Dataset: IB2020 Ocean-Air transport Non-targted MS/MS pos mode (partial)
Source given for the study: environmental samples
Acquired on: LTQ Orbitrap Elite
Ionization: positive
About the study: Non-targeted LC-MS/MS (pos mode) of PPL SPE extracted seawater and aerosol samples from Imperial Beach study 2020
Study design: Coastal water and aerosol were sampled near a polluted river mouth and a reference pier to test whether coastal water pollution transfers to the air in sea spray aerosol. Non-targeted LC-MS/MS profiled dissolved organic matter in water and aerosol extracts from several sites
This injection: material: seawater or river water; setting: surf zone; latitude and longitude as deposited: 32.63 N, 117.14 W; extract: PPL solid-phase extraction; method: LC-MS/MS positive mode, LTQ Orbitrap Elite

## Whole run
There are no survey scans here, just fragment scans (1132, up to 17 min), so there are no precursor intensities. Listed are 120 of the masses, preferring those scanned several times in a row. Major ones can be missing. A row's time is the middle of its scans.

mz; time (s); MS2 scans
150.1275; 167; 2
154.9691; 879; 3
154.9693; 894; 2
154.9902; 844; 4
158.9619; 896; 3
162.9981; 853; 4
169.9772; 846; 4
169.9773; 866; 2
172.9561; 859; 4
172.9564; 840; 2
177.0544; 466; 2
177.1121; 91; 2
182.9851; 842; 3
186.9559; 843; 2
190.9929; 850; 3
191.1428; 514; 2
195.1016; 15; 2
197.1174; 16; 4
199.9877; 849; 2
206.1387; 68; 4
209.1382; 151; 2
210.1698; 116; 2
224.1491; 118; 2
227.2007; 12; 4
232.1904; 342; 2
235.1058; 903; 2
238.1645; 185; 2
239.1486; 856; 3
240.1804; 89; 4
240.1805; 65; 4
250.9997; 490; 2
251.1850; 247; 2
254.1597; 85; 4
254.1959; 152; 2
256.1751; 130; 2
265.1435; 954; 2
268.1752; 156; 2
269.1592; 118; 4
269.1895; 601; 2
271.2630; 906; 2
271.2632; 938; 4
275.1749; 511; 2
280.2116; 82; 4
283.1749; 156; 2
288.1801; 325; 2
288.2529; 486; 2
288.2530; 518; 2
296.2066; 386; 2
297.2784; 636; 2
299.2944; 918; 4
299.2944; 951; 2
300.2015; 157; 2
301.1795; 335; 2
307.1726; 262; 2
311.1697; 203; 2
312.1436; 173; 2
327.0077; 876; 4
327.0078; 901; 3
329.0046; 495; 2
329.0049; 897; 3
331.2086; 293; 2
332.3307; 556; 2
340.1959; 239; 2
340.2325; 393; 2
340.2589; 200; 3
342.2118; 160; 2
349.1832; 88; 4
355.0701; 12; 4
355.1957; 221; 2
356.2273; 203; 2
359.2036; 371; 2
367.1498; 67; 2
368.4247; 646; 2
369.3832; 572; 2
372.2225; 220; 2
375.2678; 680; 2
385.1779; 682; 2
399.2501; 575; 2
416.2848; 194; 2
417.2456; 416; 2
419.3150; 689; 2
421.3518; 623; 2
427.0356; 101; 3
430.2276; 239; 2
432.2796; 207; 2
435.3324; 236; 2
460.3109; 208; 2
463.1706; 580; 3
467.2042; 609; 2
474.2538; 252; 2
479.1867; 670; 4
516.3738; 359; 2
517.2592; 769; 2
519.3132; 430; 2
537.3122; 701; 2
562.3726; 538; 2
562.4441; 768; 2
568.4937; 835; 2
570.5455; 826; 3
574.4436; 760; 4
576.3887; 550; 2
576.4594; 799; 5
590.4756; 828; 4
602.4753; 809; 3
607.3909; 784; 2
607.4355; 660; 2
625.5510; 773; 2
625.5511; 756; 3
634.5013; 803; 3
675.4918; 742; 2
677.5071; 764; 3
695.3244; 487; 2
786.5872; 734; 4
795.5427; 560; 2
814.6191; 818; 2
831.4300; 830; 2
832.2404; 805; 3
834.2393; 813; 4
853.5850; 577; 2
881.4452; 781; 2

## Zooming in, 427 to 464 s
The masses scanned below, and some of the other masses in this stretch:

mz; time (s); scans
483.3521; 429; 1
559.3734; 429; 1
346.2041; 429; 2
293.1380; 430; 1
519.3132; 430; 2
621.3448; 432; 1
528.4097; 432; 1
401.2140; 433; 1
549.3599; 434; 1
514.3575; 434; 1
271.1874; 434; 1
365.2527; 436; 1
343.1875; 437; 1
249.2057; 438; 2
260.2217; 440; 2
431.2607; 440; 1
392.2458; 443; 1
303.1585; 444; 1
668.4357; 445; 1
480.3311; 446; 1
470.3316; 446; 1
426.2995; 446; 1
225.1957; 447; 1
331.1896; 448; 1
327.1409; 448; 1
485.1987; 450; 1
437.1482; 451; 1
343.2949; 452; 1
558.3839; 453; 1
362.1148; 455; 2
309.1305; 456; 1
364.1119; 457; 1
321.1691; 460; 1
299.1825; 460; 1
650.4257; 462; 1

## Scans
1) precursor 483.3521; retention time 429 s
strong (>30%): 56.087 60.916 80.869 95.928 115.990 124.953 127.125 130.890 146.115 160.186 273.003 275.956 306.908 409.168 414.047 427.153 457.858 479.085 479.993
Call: Composition C24H51O9+; not identified further. This scan alone may not settle the call.

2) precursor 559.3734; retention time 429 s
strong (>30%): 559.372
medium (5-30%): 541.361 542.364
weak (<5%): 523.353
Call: Tentative composition C32H51N2O6+. (p = 0.57).
Fragment ions: 559.372 = C32H51N2O6+ (precursor) | 541.361 = C32H49N2O5+ (H2O lost)
Possible structures for C32H50N2O6 [M+H]+ (probability): CC1CC(C)CC(C)C(O)C(C#N)=CC=CCC(C2CCCC2C(=O)N2CCOCC2)OC(=O)CC(O)C(C)C1: 0.12 | CC1(C)CC(C(CC(=O)O)NC(=O)CON=C2C=C3CCC4C(CCC5(C)C4CCC5(C)O)C3(C)CC2)CCO1: 0.04 | other: 0.84

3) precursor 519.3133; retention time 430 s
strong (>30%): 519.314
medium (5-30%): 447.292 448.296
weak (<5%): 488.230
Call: Tentative composition C24H48NaO10+. (p = 0.54).
Fragment ions: 519.314 = C24H48NaO10+ (precursor) | 447.292 = C23H43O8+

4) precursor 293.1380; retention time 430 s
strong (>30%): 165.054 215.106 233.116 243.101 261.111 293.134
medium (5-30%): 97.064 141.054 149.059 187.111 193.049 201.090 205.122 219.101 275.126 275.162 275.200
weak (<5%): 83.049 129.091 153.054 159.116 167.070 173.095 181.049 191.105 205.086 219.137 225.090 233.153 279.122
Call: Composition C16H21O5+; not identified further. (p = 1.00).
Fragment ions: 293.134 = C16H21O5+ (precursor) | 275.126 = C16H19O4+ (H2O lost) | 261.111 = C15H17O4+ (CH4O lost) | 243.101 = C15H15O3+ | 233.116 = C14H17O3+ (C2H4O2 lost) | 225.090 = C15H13O2+ | 219.101 = C13H15O3+ (C3H6O2 lost) | 215.106 = C14H15O2+ (C2H6O3 lost) | 205.122 = C13H17O2+ (C3H4O3 lost) | 201.090 = C13H13O2+ (C3H8O3 lost) | 193.049 = C10H9O4+ (C6H12O lost) | 191.105 = C12H15O2+ (C4H6O3 lost) | 187.111 = C13H15O+ (C3H6O4 lost) | 181.049 = C9H9O4+ (C7H12O lost) | 167.070 = C9H11O3+ (C7H10O2 lost) | 165.054 = C9H9O3+ (C7H12O2 lost) | 153.054 = C8H9O3+ (C8H12O2 lost) | 149.059 = C9H9O2+ (C7H12O3 lost) | 141.054 = C7H9O3+ (C9H12O2 lost) | 97.064 = C6H9O+ (C10H12O4 lost)

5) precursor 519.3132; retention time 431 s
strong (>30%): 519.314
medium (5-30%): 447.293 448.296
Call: Likely formula C24H48O10 ([M+Na]+, ion C24H48NaO10+). (p = 0.85). Likely class: Carboxylic acids and derivatives.
Fragment ions: 519.314 = C24H48NaO10+ (precursor) | 447.293 = C23H43O8+
Possible structures for C24H48O10 [M+Na]+ (probability): CC(O)COC(C)COC(C)COC(C)COC(C)COC(C)COC(C)COCCC(=O)O: 0.22 | CC(O)COC(C)COC(C)COC(C)COC(C)COC(C)COC(C)COC(C)C(=O)O (in silico): 0.04 | CCCCCCCOCCOCCOCCOCCOCCOCCOCCOCCC(=O)O: 0.03 | CC(CO)OCC(C)OCC(C)OCC(C)OCC(C)OCC(C)OCC(C)OCCC(=O)O (in silico): 0.03 | other: 0.68

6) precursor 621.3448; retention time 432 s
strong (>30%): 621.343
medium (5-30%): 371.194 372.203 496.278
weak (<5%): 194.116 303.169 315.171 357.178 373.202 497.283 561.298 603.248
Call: Composition C28H54NaO13+; not identified further. Another ion of the same compound would help confirm this.

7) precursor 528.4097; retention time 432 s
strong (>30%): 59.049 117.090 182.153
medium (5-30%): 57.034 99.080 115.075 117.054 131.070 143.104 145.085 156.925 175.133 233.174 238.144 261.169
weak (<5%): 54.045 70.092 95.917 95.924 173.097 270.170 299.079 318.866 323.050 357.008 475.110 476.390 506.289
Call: Composition C26H58NO9+; not identified further. (p = 0.96). Likely class: Organooxygen compounds.
Fragment ions: 233.174 = C12H25O4+ | 182.153 = C11H20NO+ | 175.133 = C9H19O3+ | 145.085 = C7H13O3+ | 131.070 = C6H11O3+ | 117.090 = C6H13O2+ | 117.054 = C5H9O3+ | 115.075 = C6H11O2+ | 99.080 = C6H11O+ | 59.049 = C3H7O+ | 57.034 = C3H5O+

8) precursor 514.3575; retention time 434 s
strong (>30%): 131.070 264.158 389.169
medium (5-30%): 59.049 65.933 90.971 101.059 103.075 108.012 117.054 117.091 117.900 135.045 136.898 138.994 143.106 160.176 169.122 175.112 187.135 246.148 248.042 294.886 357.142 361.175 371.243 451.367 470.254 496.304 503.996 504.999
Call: Comes out with scan 5, and together they fit one molecule, C24H48O10, as [M+Na]+ there and [M+NH4]+ here. So this ion is probably C24H52NO10+.
Fragment ions: 264.158 = C15H22NO3+ | 246.148 = C15H20NO2+ | 169.122 = C10H17O2+ | 143.106 = C8H15O2+ | 131.070 = C6H11O3+ | 117.091 = C6H13O2+ | 117.054 = C5H9O3+ | 103.075 = C5H11O2+ | 101.059 = C5H9O2+ | 59.049 = C3H7O+

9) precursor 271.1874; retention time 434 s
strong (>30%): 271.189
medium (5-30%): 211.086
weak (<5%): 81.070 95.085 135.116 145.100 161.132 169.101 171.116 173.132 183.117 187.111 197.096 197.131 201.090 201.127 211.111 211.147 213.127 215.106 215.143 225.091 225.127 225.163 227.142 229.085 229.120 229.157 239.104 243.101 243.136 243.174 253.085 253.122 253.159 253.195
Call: No annotation.

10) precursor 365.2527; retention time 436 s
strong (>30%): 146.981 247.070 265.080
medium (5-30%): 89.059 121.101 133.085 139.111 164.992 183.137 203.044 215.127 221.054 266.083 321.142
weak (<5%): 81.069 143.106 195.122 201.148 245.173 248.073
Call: Likely formula C18H36O7 ([M+H]+, ion C18H37O7+).

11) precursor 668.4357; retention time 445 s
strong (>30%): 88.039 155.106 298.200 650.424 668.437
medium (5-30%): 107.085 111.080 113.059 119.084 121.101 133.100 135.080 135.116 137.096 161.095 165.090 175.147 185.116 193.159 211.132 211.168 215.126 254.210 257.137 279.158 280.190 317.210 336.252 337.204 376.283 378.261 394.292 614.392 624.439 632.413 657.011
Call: Composition C36H62NO10+; not identified further. (p = 0.93).
Fragment ions: 668.437 = C36H62NO10+ (precursor) | 650.424 = C36H60NO9+ (H2O lost) | 632.413 = C36H58NO8+ (2 H2O lost) | 376.283 = C23H38NO3+ | 336.252 = C20H34NO3+ | 317.210 = C20H29O3+ | 298.200 = C16H28NO4+ | 280.190 = C16H26NO3+ | 279.158 = C16H23O4+ | 257.137 = C13H21O5+ | 254.210 = C15H28NO2+ | 211.168 = C13H23O2+ | 211.132 = C12H19O3+ | 193.159 = C13H21O+ | 185.116 = C10H17O3+ | 175.147 = C13H19+ | 165.090 = C10H13O2+ | 161.095 = C11H13O+ | 155.106 = C9H15O2+ | 137.096 = C9H13O+ | 135.116 = C10H15+ | 135.080 = C9H11O+ | 133.100 = C10H13+ | 121.101 = C9H13+ | 119.084 = C9H11+ | 113.059 = C6H9O2+ | 111.080 = C7H11O+ | 107.085 = C8H11+ | 88.039 = C3H6NO2+

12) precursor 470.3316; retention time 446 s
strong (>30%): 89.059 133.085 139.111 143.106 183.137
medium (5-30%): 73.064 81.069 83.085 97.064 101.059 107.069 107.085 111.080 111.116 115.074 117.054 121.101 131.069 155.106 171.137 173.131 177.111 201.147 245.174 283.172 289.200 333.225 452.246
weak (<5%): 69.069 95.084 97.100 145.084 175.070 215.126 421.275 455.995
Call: Likely formula C22H44O9 ([M+NH4]+, ion C22H48NO9+). (p = 0.95). Likely class: Fatty Acyls.
Fragment ions: 245.174 = C13H25O4+ | 215.126 = C11H19O4+ | 201.147 = C11H21O3+ | 183.137 = C11H19O2+ | 177.111 = C8H17O4+ | 173.131 = C13H17+ | 171.137 = C10H19O2+ | 155.106 = C9H15O2+ | 145.084 = C7H13O3+ | 143.106 = C8H15O2+ | 139.111 = C9H15O+ | 133.085 = C6H13O3+ | 131.069 = C6H11O3+ | 121.101 = C9H13+ | 117.054 = C5H9O3+ | 115.074 = C6H11O2+ | 111.116 = C8H15+ | 111.080 = C7H11O+ | 107.085 = C8H11+ | 107.069 = C4H11O3+ | 101.059 = C5H9O2+ | 97.100 = C7H13+ | 97.064 = C6H9O+ | 95.084 = C7H11+ | 89.059 = C4H9O2+ | 83.085 = C6H11+ | 81.069 = C6H9+ | 73.064 = C4H9O+ | 69.069 = C5H9+

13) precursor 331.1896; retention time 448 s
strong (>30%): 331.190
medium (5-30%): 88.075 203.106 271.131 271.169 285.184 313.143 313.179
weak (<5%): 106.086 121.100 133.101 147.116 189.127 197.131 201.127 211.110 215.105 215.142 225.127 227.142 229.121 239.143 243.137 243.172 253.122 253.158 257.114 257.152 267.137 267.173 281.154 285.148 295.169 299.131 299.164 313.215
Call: Composition C20H27O4+; not identified further. (p = 0.98).
Fragment ions: 331.190 = C20H27O4+ (precursor) | 313.179 = C20H25O3+ (H2O lost) | 295.169 = C20H23O2+ (2 H2O lost) | 285.184 = C19H25O2+ (CH2O2 lost) | 271.131 = C17H19O3+ (C3H8O lost) | 267.173 = C19H23O+ (CH2O2 + H2O lost) | 267.137 = C18H19O2+ | 257.152 = C17H21O2+ (C3H6O2 lost) | 253.158 = C18H21O+ (C2H6O3 lost) | 253.122 = C17H17O2+ | 243.137 = C16H19O2+ (C4H8O2 lost) | 229.121 = C15H17O2+ (C5H10O2 lost) | 227.142 = C16H19O+ (C4H8O3 lost) | 225.127 = C16H17O+ (C4H10O3 lost) | 215.142 = C15H19O+ (C5H8O3 lost) | 215.105 = C14H15O2+ (C6H12O2 lost) | 211.110 = C15H15O+ (C5H12O3 lost) | 203.106 = C13H15O2+ (C7H12O2 lost) | 201.127 = C14H17O+ (C6H10O3 lost) | 197.131 = C15H17+ (C5H10O4 lost) | 189.127 = C13H17O+ (C7H10O3 lost) | 147.116 = C11H15+ (C9H12O4 lost) | 133.101 = C10H13+ (C10H14O4 lost) | 121.100 = C9H13+

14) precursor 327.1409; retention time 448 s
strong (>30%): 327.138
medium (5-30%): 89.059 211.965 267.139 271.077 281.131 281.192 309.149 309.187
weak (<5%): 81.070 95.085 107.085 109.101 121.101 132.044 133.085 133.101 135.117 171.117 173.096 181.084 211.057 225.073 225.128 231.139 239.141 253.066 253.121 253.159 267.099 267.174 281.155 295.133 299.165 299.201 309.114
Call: Precursor loses C4H8 to 271.077. Fragments with one fitting formula: 133.101 C10H13+, 133.085 C6H13O3+, 107.085 C8H11+, 95.085 C7H11+, 89.059 C4H9O2+, 81.070 C6H9+. Commonly read as 133.085 (polyethylene glycol unit), 89.059 (polyethylene glycol unit), though other structures fit.

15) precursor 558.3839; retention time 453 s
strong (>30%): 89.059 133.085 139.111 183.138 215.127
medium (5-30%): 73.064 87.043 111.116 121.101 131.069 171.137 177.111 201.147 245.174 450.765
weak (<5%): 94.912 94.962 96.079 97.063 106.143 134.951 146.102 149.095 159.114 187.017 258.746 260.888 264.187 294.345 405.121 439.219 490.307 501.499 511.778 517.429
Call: Likely formula C26H52O11 ([M+NH4]+, ion C26H56NO11+). (p = 0.95). Likely class: Fatty Acyls.
Fragment ions: 245.174 = C13H25O4+ | 215.127 = C11H19O4+ | 201.147 = C11H21O3+ | 183.138 = C11H19O2+ | 177.111 = C8H17O4+ | 171.137 = C10H19O2+ | 149.095 = C10H13O+ | 139.111 = C9H15O+ | 133.085 = C6H13O3+ | 131.069 = C6H11O3+ | 121.101 = C9H13+ | 111.116 = C8H15+ | 97.063 = C6H9O+ | 89.059 = C4H9O2+ | 87.043 = C4H7O2+ | 73.064 = C4H9O+
Possible structures for C26H52O11 [M+NH4]+ (probability): COC(=O)CCCCCCCCOCCOCCOCCOCCOCCOCCOCCOCCO (in silico): 0.14 | other: 0.86

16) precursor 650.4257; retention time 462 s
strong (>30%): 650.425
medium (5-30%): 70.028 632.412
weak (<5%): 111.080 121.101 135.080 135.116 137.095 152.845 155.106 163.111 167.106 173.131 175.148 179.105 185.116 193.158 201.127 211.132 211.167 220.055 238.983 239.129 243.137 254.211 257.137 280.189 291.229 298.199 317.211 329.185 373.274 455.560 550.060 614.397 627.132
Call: Tentative composition C36H60NO9+. (p = 0.61).
Fragment ions: 650.425 = C36H60NO9+ (precursor) | 632.412 = C36H58NO8+ (H2O lost) | 298.199 = C16H28NO4+ | 280.189 = C16H26NO3+ | 257.137 = C13H21O5+ | 254.211 = C15H28NO2+ | 243.137 = C16H19O2+ | 239.129 = C16H17NO+• | 211.132 = C12H19O3+ | 201.127 = C14H17O+ | 193.158 = C13H21O+ | 185.116 = C10H17O3+ | 179.105 = C11H15O2+ | 175.148 = C13H19+ | 173.131 = C13H17+ | 167.106 = C10H15O2+ | 163.111 = C11H15O+ | 155.106 = C9H15O2+ | 137.095 = C9H13O+ | 135.116 = C10H15+ | 135.080 = C9H11O+ | 121.101 = C9H13+ | 111.080 = C7H11O+ | 70.028 = C3H4NO+

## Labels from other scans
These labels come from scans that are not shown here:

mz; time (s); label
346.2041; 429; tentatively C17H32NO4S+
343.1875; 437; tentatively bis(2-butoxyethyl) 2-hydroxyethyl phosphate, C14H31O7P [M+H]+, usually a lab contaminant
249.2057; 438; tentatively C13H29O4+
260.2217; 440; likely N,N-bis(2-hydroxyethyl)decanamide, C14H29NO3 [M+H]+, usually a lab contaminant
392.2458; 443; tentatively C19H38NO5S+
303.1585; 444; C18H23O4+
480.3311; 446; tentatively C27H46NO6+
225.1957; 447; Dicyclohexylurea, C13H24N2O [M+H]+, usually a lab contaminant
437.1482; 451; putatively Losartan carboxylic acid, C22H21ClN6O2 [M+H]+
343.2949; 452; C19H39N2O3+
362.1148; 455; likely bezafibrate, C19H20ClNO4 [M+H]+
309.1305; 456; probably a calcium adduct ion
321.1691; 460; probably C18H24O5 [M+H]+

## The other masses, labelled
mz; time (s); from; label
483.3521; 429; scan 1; probably C24H51O9+
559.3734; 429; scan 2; tentatively C32H51N2O6+
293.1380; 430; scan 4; C16H21O5+
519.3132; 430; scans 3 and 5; probably C24H48O10 [M+Na]+
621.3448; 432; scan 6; probably C28H54NaO13+
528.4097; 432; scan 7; C26H58NO9+
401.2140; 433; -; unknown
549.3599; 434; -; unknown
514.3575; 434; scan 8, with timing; probably [M+NH4]+ of the molecule that gives 519.3132 (C24H48O10)
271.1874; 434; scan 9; unknown
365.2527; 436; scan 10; probably C18H36O7 [M+H]+
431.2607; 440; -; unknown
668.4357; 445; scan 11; C36H62NO10+
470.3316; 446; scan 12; probably C22H44O9 [M+NH4]+
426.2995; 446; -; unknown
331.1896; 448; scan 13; C20H27O4+
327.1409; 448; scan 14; unknown
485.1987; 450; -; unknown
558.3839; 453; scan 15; probably C26H52O11 [M+NH4]+
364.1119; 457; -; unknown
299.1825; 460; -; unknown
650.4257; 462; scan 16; tentatively C36H60NO9+

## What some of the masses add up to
- At 430 s, 2 masses probably come from one molecule, C24H48O10: 519.3132 [M+Na]+ and 514.3575 [M+NH4]+.